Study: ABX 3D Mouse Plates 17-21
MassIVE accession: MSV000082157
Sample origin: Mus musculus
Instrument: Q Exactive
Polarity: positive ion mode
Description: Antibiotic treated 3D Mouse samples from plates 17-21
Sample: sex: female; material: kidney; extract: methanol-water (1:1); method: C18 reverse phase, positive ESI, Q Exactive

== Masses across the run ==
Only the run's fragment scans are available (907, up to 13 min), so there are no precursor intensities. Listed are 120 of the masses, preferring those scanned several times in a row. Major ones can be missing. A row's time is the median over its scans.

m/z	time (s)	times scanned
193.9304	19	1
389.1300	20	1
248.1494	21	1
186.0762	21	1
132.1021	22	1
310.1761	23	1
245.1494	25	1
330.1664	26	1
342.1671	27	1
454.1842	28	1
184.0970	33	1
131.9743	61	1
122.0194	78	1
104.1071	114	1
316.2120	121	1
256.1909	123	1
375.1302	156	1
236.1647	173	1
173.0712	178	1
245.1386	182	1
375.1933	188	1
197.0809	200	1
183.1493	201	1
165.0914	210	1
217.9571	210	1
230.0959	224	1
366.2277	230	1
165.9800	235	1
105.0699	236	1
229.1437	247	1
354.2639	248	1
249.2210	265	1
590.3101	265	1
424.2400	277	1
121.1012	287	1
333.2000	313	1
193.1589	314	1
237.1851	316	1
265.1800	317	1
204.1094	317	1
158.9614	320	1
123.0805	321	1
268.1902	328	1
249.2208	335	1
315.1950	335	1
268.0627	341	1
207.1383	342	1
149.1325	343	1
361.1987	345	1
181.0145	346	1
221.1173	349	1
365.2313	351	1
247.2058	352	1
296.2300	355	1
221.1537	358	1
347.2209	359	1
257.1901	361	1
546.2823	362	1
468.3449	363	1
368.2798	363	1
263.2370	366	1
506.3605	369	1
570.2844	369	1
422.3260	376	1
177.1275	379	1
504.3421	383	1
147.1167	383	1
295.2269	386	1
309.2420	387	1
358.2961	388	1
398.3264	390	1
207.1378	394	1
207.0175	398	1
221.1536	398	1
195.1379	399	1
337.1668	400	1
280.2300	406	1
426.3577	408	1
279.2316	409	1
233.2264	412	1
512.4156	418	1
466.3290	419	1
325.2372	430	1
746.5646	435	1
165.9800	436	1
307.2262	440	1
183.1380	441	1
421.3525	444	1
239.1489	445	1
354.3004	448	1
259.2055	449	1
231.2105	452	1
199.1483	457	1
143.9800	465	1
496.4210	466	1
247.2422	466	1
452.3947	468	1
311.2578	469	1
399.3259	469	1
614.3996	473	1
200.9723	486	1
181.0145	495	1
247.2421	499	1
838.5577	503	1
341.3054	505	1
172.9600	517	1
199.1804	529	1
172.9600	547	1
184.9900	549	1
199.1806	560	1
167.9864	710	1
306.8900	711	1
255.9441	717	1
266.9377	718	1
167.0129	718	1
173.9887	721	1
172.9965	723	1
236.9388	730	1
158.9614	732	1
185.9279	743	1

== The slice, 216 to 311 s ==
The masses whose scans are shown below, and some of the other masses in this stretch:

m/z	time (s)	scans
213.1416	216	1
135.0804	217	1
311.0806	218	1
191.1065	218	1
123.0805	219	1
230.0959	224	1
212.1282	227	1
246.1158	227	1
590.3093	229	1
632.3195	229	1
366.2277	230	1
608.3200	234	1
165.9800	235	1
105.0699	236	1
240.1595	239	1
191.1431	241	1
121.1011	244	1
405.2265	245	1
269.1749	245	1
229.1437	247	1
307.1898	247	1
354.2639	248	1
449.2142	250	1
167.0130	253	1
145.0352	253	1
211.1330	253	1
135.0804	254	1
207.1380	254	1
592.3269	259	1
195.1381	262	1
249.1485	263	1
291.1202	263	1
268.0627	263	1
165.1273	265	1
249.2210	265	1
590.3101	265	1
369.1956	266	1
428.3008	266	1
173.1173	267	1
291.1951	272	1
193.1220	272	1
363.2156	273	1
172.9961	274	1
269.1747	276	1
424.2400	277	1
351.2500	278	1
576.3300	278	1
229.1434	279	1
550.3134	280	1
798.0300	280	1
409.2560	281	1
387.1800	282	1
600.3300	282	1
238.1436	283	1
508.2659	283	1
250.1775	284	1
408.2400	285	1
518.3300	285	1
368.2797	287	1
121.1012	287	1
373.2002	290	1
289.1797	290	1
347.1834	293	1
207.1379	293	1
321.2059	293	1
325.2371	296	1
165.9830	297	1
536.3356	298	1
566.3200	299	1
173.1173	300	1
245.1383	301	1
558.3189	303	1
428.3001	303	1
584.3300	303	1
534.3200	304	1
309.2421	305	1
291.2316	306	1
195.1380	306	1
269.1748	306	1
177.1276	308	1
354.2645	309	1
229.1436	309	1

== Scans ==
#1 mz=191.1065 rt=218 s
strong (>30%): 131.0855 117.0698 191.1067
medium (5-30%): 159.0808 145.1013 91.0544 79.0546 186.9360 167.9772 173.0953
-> Composition C12H15O2+; not identified further.
Peak formulas, by exact mass: 79.0546 C6H7+ | 91.0544 C7H7+ | 117.0698 C9H9+ (C3H6O2 lost) | 131.0855 C10H11+ (C2H4O2 lost) | 145.1013 C11H13+ (CH2O2 lost) | 159.0808 C11H11O+ (CH4O lost) | 173.0953 C12H13O+ (H2O lost) | 191.1067 C12H15O2+ precursor

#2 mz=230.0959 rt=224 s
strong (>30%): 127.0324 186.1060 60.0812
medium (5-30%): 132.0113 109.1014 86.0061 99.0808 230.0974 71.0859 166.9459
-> Composition C9H16N3O2S+; not identified further. Likely class: Carboxylic acids and derivatives.
Peak formulas, by exact mass: 60.0812 C3H10N+ | 71.0859 C5H11+ | 86.0061 C3H4NS+ | 99.0808 C6H11O+ | 109.1014 C8H13+ | 127.0324 C5H7N2S+ | 132.0113 C4H6NO2S+ (C5H10N2 lost) | 186.1060 C8H16N3S+ (CO2 lost) | 230.0974 C9H16N3O2S+ precursor

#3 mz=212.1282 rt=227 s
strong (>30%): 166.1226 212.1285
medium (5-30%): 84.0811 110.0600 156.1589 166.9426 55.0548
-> Likely formula C11H17NO3 ([M+H]+, ion C11H18NO3+).
Peak formulas, by exact mass: 55.0548 C4H7+ | 84.0811 C5H10N+ | 110.0600 C6H8NO+ | 166.1226 C10H16NO+ (CH2O2 lost) | 212.1285 C11H18NO3+ precursor

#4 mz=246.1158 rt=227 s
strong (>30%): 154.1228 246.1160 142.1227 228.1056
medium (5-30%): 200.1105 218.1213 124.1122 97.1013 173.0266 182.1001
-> Composition C11H20NO3S+; not identified further. Likely class: Carboxylic acids and derivatives.
Peak formulas, by exact mass: 97.1013 C7H13+ | 124.1122 C8H14N+ | 142.1227 C8H16NO+ | 154.1228 C9H16NO+ (C2H4O2S lost) | 173.0266 C7H9O3S+ (C4H11N lost) | 182.1001 C10H16NS+ (CH2O2 + H2O lost) | 200.1105 C10H18NOS+ (CH2O2 lost) | 218.1213 C10H20NO2S+ (CO lost) | 228.1056 C11H18NO2S+ (H2O lost) | 246.1160 C11H20NO3S+ precursor

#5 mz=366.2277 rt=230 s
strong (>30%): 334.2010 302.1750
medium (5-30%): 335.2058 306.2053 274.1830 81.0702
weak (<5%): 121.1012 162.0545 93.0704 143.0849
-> Likely formula C20H31NO5 ([M+H]+, ion C20H32NO5+).
Peak formulas, by exact mass: 81.0702 C6H9+ | 121.1012 C9H13+ | 302.1750 C18H24NO3+ | 306.2053 C18H28NO3+ (C2H4O2 lost) | 334.2010 C19H28NO4+ (CH4O lost)

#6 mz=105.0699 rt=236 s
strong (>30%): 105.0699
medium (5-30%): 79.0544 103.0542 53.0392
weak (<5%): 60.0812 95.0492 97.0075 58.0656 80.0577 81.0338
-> Composition C8H9+; not identified further.
Peak formulas, by exact mass: 53.0392 C4H5+ (C4H4 lost) | 79.0544 C6H7+ (C2H2 lost) | 105.0699 C8H9+ precursor

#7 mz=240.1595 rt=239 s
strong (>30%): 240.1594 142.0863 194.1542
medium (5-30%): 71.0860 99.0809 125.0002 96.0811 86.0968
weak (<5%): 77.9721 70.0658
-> Likely formula C13H21NO3 ([M+H]+, ion C13H22NO3+). Likely class: Carboxylic acids and derivatives.
Peak formulas, by exact mass: 70.0658 C4H8N+ | 71.0860 C5H11+ | 86.0968 C5H12N+ | 96.0811 C6H10N+ | 99.0809 C6H11O+ | 142.0863 C7H12NO2+ (C6H10O lost) | 194.1542 C12H20NO+ (CH2O2 lost) | 240.1594 C13H22NO3+ precursor

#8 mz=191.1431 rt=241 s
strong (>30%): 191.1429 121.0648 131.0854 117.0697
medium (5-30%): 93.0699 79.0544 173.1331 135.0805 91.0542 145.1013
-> Composition C13H19O+; not identified further.
Peak formulas, by exact mass: 79.0544 C6H7+ | 91.0542 C7H7+ | 93.0699 C7H9+ (C6H10O lost) | 117.0697 C9H9+ (C4H10O lost) | 121.0648 C8H9O+ (C5H10 lost) | 131.0854 C10H11+ (C3H8O lost) | 135.0805 C9H11O+ (C4H8 lost) | 145.1013 C11H13+ (C2H6O lost) | 173.1331 C13H17+ (H2O lost) | 191.1429 C13H19O+ precursor

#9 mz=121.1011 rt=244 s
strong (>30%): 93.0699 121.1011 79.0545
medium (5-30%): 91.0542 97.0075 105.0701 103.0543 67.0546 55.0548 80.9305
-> Composition C9H13+; not identified further.
Peak formulas, by exact mass: 55.0548 C4H7+ (C5H6 lost) | 67.0546 C5H7+ (C4H6 lost) | 79.0545 C6H7+ (C3H6 lost) | 91.0542 C7H7+ (C2H6 lost) | 93.0699 C7H9+ (C2H4 lost) | 105.0701 C8H9+ (CH4 lost) | 121.1011 C9H13+ precursor

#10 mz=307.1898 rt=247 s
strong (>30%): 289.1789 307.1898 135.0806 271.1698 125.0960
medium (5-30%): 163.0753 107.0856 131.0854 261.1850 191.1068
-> Tentatively the lipid FA 18:5;O2 (C18H26O4, [M+H]+).
Peak formulas, by exact mass: 107.0856 C8H11+ | 125.0960 C8H13O+ | 131.0854 C10H11+ | 135.0806 C9H11O+ | 163.0753 C10H11O2+ | 191.1068 C12H15O2+ | 261.1850 C17H25O2+ (CH2O2 lost) | 271.1698 C18H23O2+ (2 H2O lost) | 289.1789 C18H25O3+ (H2O lost) | 307.1898 C18H27O4+ precursor

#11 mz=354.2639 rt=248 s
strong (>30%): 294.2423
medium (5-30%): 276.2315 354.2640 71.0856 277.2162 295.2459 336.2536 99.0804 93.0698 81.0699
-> Composition C20H36NO4+; not identified further.
Peak formulas, by exact mass: 71.0856 C5H11+ | 81.0699 C6H9+ | 93.0698 C7H9+ | 99.0804 C6H11O+ | 276.2315 C18H30NO+ (C2H6O3 lost) | 277.2162 C18H29O2+ (C2H7NO2 lost) | 294.2423 C18H32NO2+ (C2H4O2 lost) | 336.2536 C20H34NO3+ (H2O lost) | 354.2640 C20H36NO4+ precursor

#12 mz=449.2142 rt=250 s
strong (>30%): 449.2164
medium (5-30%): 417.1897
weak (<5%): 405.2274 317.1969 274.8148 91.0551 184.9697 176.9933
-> Ion formula probably C22H34NaO8+. A better scan would help confirm this.
Peak formulas, by exact mass: 91.0551 C7H7+ | 184.9697 C4H2NaO7+ | 317.1969 C16H29O6+ | 417.1897 C21H30NaO7+ (CH4O lost) | 449.2164 C22H34NaO8+ precursor

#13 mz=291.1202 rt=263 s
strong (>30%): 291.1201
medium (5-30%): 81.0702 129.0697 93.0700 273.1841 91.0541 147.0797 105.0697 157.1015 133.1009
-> Ion formula probably C14H20NaO5+.
Candidates for C14H20O5 [M+Na]+, with the chance of each: 5-(3-ethoxycarbonylcyclopent-2-en-1-yl)-3-oxohexanoic acid, CCOC(=O)C1=CC(C(C)CC(=O)CC(=O)O)CC1, p=0.10 | Harzianoic acid A, CC(=O)C1CC(C(=O)O)C1(C)CCC=C(C)C(=O)O, p=0.05 | C=C(C)C1CC(O)C2(C)OCC1(COC(C)=O)C2=O, p=0.03 | something else, p=0.82
Peak formulas, by exact mass: 81.0702 C6H9+ | 91.0541 C7H7+ | 93.0700 C7H9+ | 105.0697 C8H9+ | 129.0697 C10H9+ | 133.1009 C10H13+ | 147.0797 C10H11O+ | 157.1015 C12H13+ | 291.1201 C14H20NaO5+ precursor

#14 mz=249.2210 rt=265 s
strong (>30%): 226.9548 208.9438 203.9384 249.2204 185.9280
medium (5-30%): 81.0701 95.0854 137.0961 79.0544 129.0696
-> Composition C17H29O+; not identified further. A better scan would help confirm this. Much of the strong signal is not assigned to this ion.

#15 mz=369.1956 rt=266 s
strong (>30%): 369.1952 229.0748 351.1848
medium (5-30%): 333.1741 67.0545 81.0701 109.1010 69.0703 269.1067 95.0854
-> Mass differences fit H2O to 351.1848, 2 H2O to 333.1741. Small ions: 109.1010 C8H13+, 95.0854 C7H11+, 81.0701 C6H9+, 69.0703 C5H9+, 67.0545 C5H7+. Ranked ion formulas (unconfirmed): C17H29N4O3S+, score 0.33. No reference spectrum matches.

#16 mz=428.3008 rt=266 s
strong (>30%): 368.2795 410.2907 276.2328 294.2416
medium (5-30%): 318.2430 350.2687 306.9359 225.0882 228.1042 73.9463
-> Ion formula probably C23H42NO6+.
Peak formulas, by exact mass: 276.2328 C18H30NO+ | 294.2416 C18H32NO2+ | 318.2430 C20H32NO2+ | 350.2687 C21H36NO3+ (C2H6O3 lost) | 368.2795 C21H38NO4+ (C2H4O2 lost) | 410.2907 C23H40NO5+ (H2O lost)

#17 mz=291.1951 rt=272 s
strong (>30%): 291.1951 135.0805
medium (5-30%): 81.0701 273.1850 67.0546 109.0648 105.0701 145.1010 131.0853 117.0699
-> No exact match. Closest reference: FA 18:3;O2 ([M+H-H2O]+ 293.2111), shifted by -2.0157 (-H2). (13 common, 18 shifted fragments) That gives C18H27O3+. The formula is firmer than the structure.
Peak formulas, by exact mass: 67.0546 C5H7+ | 81.0701 C6H9+ | 105.0701 C8H9+ | 109.0648 C7H9O+ | 117.0699 C9H9+ | 131.0853 C10H11+ | 135.0805 C9H11O+ | 145.1010 C11H13+ | 273.1850 C18H25O2+ (H2O lost) | 291.1951 C18H27O3+ precursor

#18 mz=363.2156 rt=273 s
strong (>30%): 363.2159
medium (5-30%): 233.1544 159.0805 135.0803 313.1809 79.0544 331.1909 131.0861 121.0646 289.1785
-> Ion formula probably C21H31O5+.
Peak formulas, by exact mass: 79.0544 C6H7+ | 121.0646 C8H9O+ | 131.0861 C10H11+ | 135.0803 C9H11O+ | 159.0805 C11H11O+ | 233.1544 C15H21O2+ | 313.1809 C20H25O3+ | 331.1909 C20H27O4+ (CH4O lost) | 363.2159 C21H31O5+ precursor

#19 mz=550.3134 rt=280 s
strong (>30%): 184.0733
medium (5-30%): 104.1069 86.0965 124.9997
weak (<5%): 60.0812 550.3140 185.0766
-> Composition C26H49NO9P+; not identified further. Likely class: Glycerophospholipids.
Peak formulas, by exact mass: 86.0965 C5H12N+ | 104.1069 C5H14NO+ | 124.9997 C2H6O4P+ | 184.0733 C5H15NO4P+ | 550.3140 C26H49NO9P+ precursor

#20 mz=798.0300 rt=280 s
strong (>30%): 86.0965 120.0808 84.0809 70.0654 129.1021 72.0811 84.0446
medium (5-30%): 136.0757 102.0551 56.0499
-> Small ions: 136.0757 C8H10NO+, 129.1021 C6H13N2O+, 120.0808 C8H10N+, 102.0551 C4H8NO2+, 86.0965 C5H12N+, 84.0809 C5H10N+, 84.0446 C4H6NO+, 72.0811 C4H10N+, 70.0654 C4H8N+, 56.0499 C3H6N+. Commonly read as 136.0757 (tyrosine immonium), 120.0808 (phenylalanine immonium), 86.0965 (leucine or isoleucine immonium), though other structures fit. Formula: undetermined. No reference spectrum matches.

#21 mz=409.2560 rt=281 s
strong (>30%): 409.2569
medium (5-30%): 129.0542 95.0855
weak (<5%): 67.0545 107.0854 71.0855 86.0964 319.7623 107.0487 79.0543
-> Small ions: 107.0854 C8H11+, 95.0855 C7H11+, 86.0964 C5H12N+, 79.0543 C6H7+, 71.0855 C5H11+, 67.0545 C5H7+. Commonly read as 86.0964 (leucine or isoleucine immonium), though other structures fit. Formula: undetermined. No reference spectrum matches.

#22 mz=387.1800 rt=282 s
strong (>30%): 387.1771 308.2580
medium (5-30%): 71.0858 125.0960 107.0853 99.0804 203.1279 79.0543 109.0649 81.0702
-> Small ions: 125.0960 C8H13O+, 109.0649 C7H9O+, 107.0853 C8H11+, 99.0804 C6H11O+, 81.0702 C6H9+, 79.0543 C6H7+, 71.0858 C5H11+. Formula: undetermined. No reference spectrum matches.

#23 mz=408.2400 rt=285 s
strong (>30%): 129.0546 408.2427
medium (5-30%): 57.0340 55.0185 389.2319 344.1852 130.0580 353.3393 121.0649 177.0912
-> Small ions: 129.0546 C6H9O3+, 121.0649 C8H9O+, 57.0340 C3H5O+, 55.0185 C3H3O+. Formula: undetermined. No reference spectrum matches.

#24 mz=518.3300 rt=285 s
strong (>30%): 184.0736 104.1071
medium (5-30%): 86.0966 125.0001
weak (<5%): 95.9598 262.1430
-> Small ions: 104.1071 C5H14NO+, 86.0966 C5H12N+. Commonly read as 104.1071 (choline), though other structures fit. Ranked ion formulas (unconfirmed): C24H49NNaO9+, score 0.34. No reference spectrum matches.

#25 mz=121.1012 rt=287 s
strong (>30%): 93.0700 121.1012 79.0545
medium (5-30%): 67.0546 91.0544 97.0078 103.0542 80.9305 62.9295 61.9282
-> Composition C9H13+; not identified further.
Candidates for C9H14O [M+H-H2O]+, with the chance of each: cyclonona-2,6-dien-1-ol, OC1C=CCCC=CCC1, p=0.06 | nona-3,5,7-trien-2-ol, CC=CC=CC=CC(C)O, p=0.03 | something else, p=0.91
Peak formulas, by exact mass: 67.0546 C5H7+ (C4H6 lost) | 79.0545 C6H7+ (C3H6 lost) | 91.0544 C7H7+ (C2H6 lost) | 93.0700 C7H9+ (C2H4 lost) | 121.1012 C9H13+ precursor

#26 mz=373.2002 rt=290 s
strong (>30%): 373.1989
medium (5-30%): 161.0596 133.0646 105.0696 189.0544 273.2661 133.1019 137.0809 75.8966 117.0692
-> Ion formula probably C22H29O5+.
Peak formulas, by exact mass: 105.0696 C8H9+ | 117.0692 C9H9+ | 133.0646 C9H9O+ | 133.1019 C10H13+ | 137.0809 C5H13O4+ | 161.0596 C10H9O2+ | 189.0544 C11H9O3+ | 373.1989 C22H29O5+ precursor

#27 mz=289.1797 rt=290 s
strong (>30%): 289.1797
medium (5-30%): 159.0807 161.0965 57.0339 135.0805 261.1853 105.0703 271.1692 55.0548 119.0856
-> Composition C18H25O3+; not identified further.
Peak formulas, by exact mass: 55.0548 C4H7+ | 57.0339 C3H5O+ | 105.0703 C8H9+ | 119.0856 C9H11+ | 135.0805 C9H11O+ | 159.0807 C11H11O+ | 161.0965 C11H13O+ | 261.1853 C17H25O2+ (CO lost) | 271.1692 C18H23O2+ (H2O lost) | 289.1797 C18H25O3+ precursor

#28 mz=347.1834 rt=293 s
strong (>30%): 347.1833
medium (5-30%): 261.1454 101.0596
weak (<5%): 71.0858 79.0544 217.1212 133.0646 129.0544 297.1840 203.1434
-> Ion formula probably C18H28NaO5+.
Peak formulas, by exact mass: 71.0858 C5H11+ | 79.0544 C6H7+ | 101.0596 C5H9O2+ | 129.0544 C6H9O3+ | 133.0646 C9H9O+ | 203.1434 C14H19O+ | 261.1454 C14H22NaO3+ (C4H6O2 lost) | 347.1833 C18H28NaO5+ precursor

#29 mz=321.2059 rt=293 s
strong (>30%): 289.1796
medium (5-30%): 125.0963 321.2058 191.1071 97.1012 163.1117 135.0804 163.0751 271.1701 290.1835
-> Likely formula C19H28O4 ([M+H]+, ion C19H29O4+).
Candidates for C19H28O4 [M+H]+, with the chance of each: CCC1=C(C=CC(=O)CCCCCCCC(=O)OC)CCC1=O, p=0.39 | CCC(=O)C=CC1=C(CCCCCCCC(=O)OC)C(=O)CC1, p=0.04 | CCC=CC=C1C(=O)C=CC1(O)CCCCCCCC(=O)OC, p=0.04 | something else, p=0.53
Peak formulas, by exact mass: 97.1012 C7H13+ | 125.0963 C8H13O+ | 135.0804 C9H11O+ | 163.0751 C10H11O2+ | 163.1117 C11H15O+ | 191.1071 C12H15O2+ | 271.1701 C18H23O2+ | 289.1796 C18H25O3+ (CH4O lost) | 321.2058 C19H29O4+ precursor

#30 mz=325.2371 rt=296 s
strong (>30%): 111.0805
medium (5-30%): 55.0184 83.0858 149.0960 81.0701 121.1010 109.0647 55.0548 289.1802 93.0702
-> Composition C19H33O4+; not identified further.
Peak formulas, by exact mass: 55.0184 C3H3O+ | 55.0548 C4H7+ | 81.0701 C6H9+ | 83.0858 C6H11+ | 93.0702 C7H9+ | 109.0647 C7H9O+ | 111.0805 C7H11O+ | 121.1010 C9H13+ | 149.0960 C10H13O+

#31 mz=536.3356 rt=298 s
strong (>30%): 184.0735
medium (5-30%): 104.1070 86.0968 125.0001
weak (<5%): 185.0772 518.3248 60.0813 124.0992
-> Tentatively the lipid LPC 18:2;O (C26H50NO8P, [M+H]+).
Peak formulas, by exact mass: 86.0968 C5H12N+ | 104.1070 C5H14NO+ | 125.0001 C2H6O4P+ | 184.0735 C5H15NO4P+

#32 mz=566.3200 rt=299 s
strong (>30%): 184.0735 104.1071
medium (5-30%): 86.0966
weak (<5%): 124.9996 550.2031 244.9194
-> Composition C28H50NNaO7P+; not identified further. Likely class: Glycerophospholipids.
Peak formulas, by exact mass: 86.0966 C5H12N+ | 104.1071 C5H14NO+

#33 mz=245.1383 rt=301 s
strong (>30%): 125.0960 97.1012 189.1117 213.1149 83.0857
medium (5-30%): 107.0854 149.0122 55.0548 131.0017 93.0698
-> Composition C12H21O5+; not identified further.
Peak formulas, by exact mass: 55.0548 C4H7+ | 83.0857 C6H11+ | 93.0698 C7H9+ | 97.1012 C7H13+ | 107.0854 C8H11+ | 125.0960 C8H13O+ | 189.1117 C9H17O4+ (C3H4O lost)

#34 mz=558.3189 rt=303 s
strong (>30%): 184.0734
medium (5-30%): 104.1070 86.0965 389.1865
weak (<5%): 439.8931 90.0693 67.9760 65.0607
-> Comes out with scan 31, and the two masses fit one molecule, C26H50NO8P, as [M+H]+ there and [M+Na]+ here. Without that clue: Tentatively the lipid LPC 20:5;O (C28H48NO8P, [M+H]+).
Peak formulas, by exact mass: 86.0965 C5H12N+ | 104.1070 C5H14NO+ | 184.0734 C5H15NO4P+

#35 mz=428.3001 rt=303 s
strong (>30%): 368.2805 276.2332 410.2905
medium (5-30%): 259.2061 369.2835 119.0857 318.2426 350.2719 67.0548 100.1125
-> Composition C23H42NO6+; not identified further.
Peak formulas, by exact mass: 67.0548 C5H7+ | 100.1125 C6H14N+ | 119.0857 C9H11+ | 276.2332 C18H30NO+ | 318.2426 C20H32NO2+ | 368.2805 C21H38NO4+ (C2H4O2 lost) | 410.2905 C23H40NO5+ (H2O lost)

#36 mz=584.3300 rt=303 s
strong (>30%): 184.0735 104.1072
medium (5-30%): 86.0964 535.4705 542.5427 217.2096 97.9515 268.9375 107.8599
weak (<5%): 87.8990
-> Small ions: 104.1072 C5H14NO+, 86.0964 C5H12N+. Commonly read as 104.1072 (choline), though other structures fit. Formula: undetermined. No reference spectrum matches.

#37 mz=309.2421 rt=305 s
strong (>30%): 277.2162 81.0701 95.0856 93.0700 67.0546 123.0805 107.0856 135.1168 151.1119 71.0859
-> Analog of FA 18:3;O; mass difference +14.0157, +CH2. 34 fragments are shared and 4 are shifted. Likely C19H32O3, observed as [M+H]+. Most simply one more CH2 (methylated form or homolog), position undetermined. Treat the relationship as a lead only.
Peak formulas, by exact mass: 67.0546 C5H7+ | 71.0859 C5H11+ | 81.0701 C6H9+ | 93.0700 C7H9+ | 95.0856 C7H11+ | 107.0856 C8H11+ | 123.0805 C8H11O+ | 135.1168 C10H15+ | 151.1119 C10H15O+ | 277.2162 C18H29O2+ (CH4O lost)

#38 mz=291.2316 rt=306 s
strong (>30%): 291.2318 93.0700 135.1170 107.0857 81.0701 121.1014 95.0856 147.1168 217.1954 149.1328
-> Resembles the [M+H]+ spectrum of FA 18:4 ethyl ester (m/z 305.2475); the precursor differs by -CH2. 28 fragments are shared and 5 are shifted. That gives C19H30O2 ([M+H]+). Most simply one CH2 fewer (demethylated form or lower homolog), position undetermined. The formula is firmer than the structure.
Peak formulas, by exact mass: 81.0701 C6H9+ | 93.0700 C7H9+ | 95.0856 C7H11+ | 107.0857 C8H11+ | 121.1014 C9H13+ | 135.1170 C10H15+ | 147.1168 C11H15+ | 149.1328 C11H17+ | 217.1954 C16H25+ (C3H6O2 lost) | 291.2318 C19H31O2+ precursor

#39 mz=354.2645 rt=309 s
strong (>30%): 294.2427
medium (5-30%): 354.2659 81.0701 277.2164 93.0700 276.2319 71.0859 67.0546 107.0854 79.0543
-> Composition C20H36NO4+; not identified further.
Peak formulas, by exact mass: 67.0546 C5H7+ | 71.0859 C5H11+ | 79.0543 C6H7+ | 81.0701 C6H9+ | 93.0700 C7H9+ | 107.0854 C8H11+ | 276.2319 C18H30NO+ (C2H6O3 lost) | 277.2164 C18H29O2+ (C2H7NO2 lost) | 294.2427 C18H32NO2+ (C2H4O2 lost) | 354.2659 C20H36NO4+ precursor

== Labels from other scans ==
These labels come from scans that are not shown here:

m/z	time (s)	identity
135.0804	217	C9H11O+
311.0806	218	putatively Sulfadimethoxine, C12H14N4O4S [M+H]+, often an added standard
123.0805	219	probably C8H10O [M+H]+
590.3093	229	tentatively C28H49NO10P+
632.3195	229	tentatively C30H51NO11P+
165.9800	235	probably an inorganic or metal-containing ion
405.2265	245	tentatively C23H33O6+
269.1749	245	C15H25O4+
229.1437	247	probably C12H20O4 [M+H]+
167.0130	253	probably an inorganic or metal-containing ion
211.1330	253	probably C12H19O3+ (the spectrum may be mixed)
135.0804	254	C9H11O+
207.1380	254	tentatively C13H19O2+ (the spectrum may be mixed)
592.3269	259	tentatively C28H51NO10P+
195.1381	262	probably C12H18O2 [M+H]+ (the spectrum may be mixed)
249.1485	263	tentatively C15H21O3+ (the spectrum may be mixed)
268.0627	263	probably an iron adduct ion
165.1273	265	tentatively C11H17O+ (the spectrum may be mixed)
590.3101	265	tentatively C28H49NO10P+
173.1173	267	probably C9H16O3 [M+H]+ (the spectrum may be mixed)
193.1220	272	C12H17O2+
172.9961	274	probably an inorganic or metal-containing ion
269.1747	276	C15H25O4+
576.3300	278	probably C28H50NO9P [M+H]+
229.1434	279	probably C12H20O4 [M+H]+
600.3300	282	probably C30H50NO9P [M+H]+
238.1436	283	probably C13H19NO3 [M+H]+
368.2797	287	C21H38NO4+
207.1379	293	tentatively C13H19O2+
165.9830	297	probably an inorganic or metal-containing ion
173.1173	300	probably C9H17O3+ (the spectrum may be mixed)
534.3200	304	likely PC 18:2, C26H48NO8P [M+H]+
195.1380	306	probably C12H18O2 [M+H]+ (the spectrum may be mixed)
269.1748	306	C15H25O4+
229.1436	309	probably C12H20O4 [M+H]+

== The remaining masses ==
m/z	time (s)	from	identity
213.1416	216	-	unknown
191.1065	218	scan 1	C12H15O2+
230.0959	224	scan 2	C9H16N3O2S+
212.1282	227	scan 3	probably C11H17NO3 [M+H]+
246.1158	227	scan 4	C11H20NO3S+
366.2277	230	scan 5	probably C20H31NO5 [M+H]+
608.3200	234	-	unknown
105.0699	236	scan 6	C8H9+
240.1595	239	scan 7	probably C13H21NO3 [M+H]+
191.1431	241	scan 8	C13H19O+
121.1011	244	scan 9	C9H13+
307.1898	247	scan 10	tentatively FA 18:5;O2, C18H26O4 [M+H]+
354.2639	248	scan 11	C20H36NO4+
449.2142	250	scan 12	tentatively C22H34NaO8+
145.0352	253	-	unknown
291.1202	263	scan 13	tentatively C14H20NaO5+
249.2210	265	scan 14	probably C17H29O+ (the spectrum may be mixed)
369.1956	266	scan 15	unknown
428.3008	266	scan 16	tentatively C23H42NO6+
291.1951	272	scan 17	C18H27O3+
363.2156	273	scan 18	tentatively C21H31O5+
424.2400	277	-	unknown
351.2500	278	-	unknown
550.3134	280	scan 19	C26H49NO9P+
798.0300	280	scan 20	unknown
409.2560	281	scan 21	unknown
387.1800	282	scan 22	unknown
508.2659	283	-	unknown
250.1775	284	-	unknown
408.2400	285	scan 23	unknown
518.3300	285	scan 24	unknown
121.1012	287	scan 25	C9H13+
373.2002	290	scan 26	tentatively C22H29O5+
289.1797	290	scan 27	C18H25O3+
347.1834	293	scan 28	tentatively C18H28NaO5+
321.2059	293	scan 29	probably C19H28O4 [M+H]+
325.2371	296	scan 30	C19H33O4+
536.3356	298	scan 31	tentatively LPC 18:2;O, C26H50NO8P [M+H]+
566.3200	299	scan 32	C28H50NNaO7P+
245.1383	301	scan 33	C12H21O5+
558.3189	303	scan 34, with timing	tentatively LPC 20:5;O, C28H48NO8P [M+H]+, though it may just be [M+Na]+ of the molecule that gives 536.3356 (tentatively LPC 18:2;O)
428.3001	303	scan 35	C23H42NO6+
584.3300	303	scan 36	unknown
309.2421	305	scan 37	probably C19H32O3 [M+H]+
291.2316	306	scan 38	probably C19H30O2 [M+H]+
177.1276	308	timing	probably [M+H-H2O]+ of the molecule that gives 195.1380 (C12H18O2)
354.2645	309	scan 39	C20H36NO4+

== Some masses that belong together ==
- At 306 s, 2 masses probably come from one molecule, C12H18O2: 195.1380 [M+H]+ and 177.1276 [M+H-H2O]+.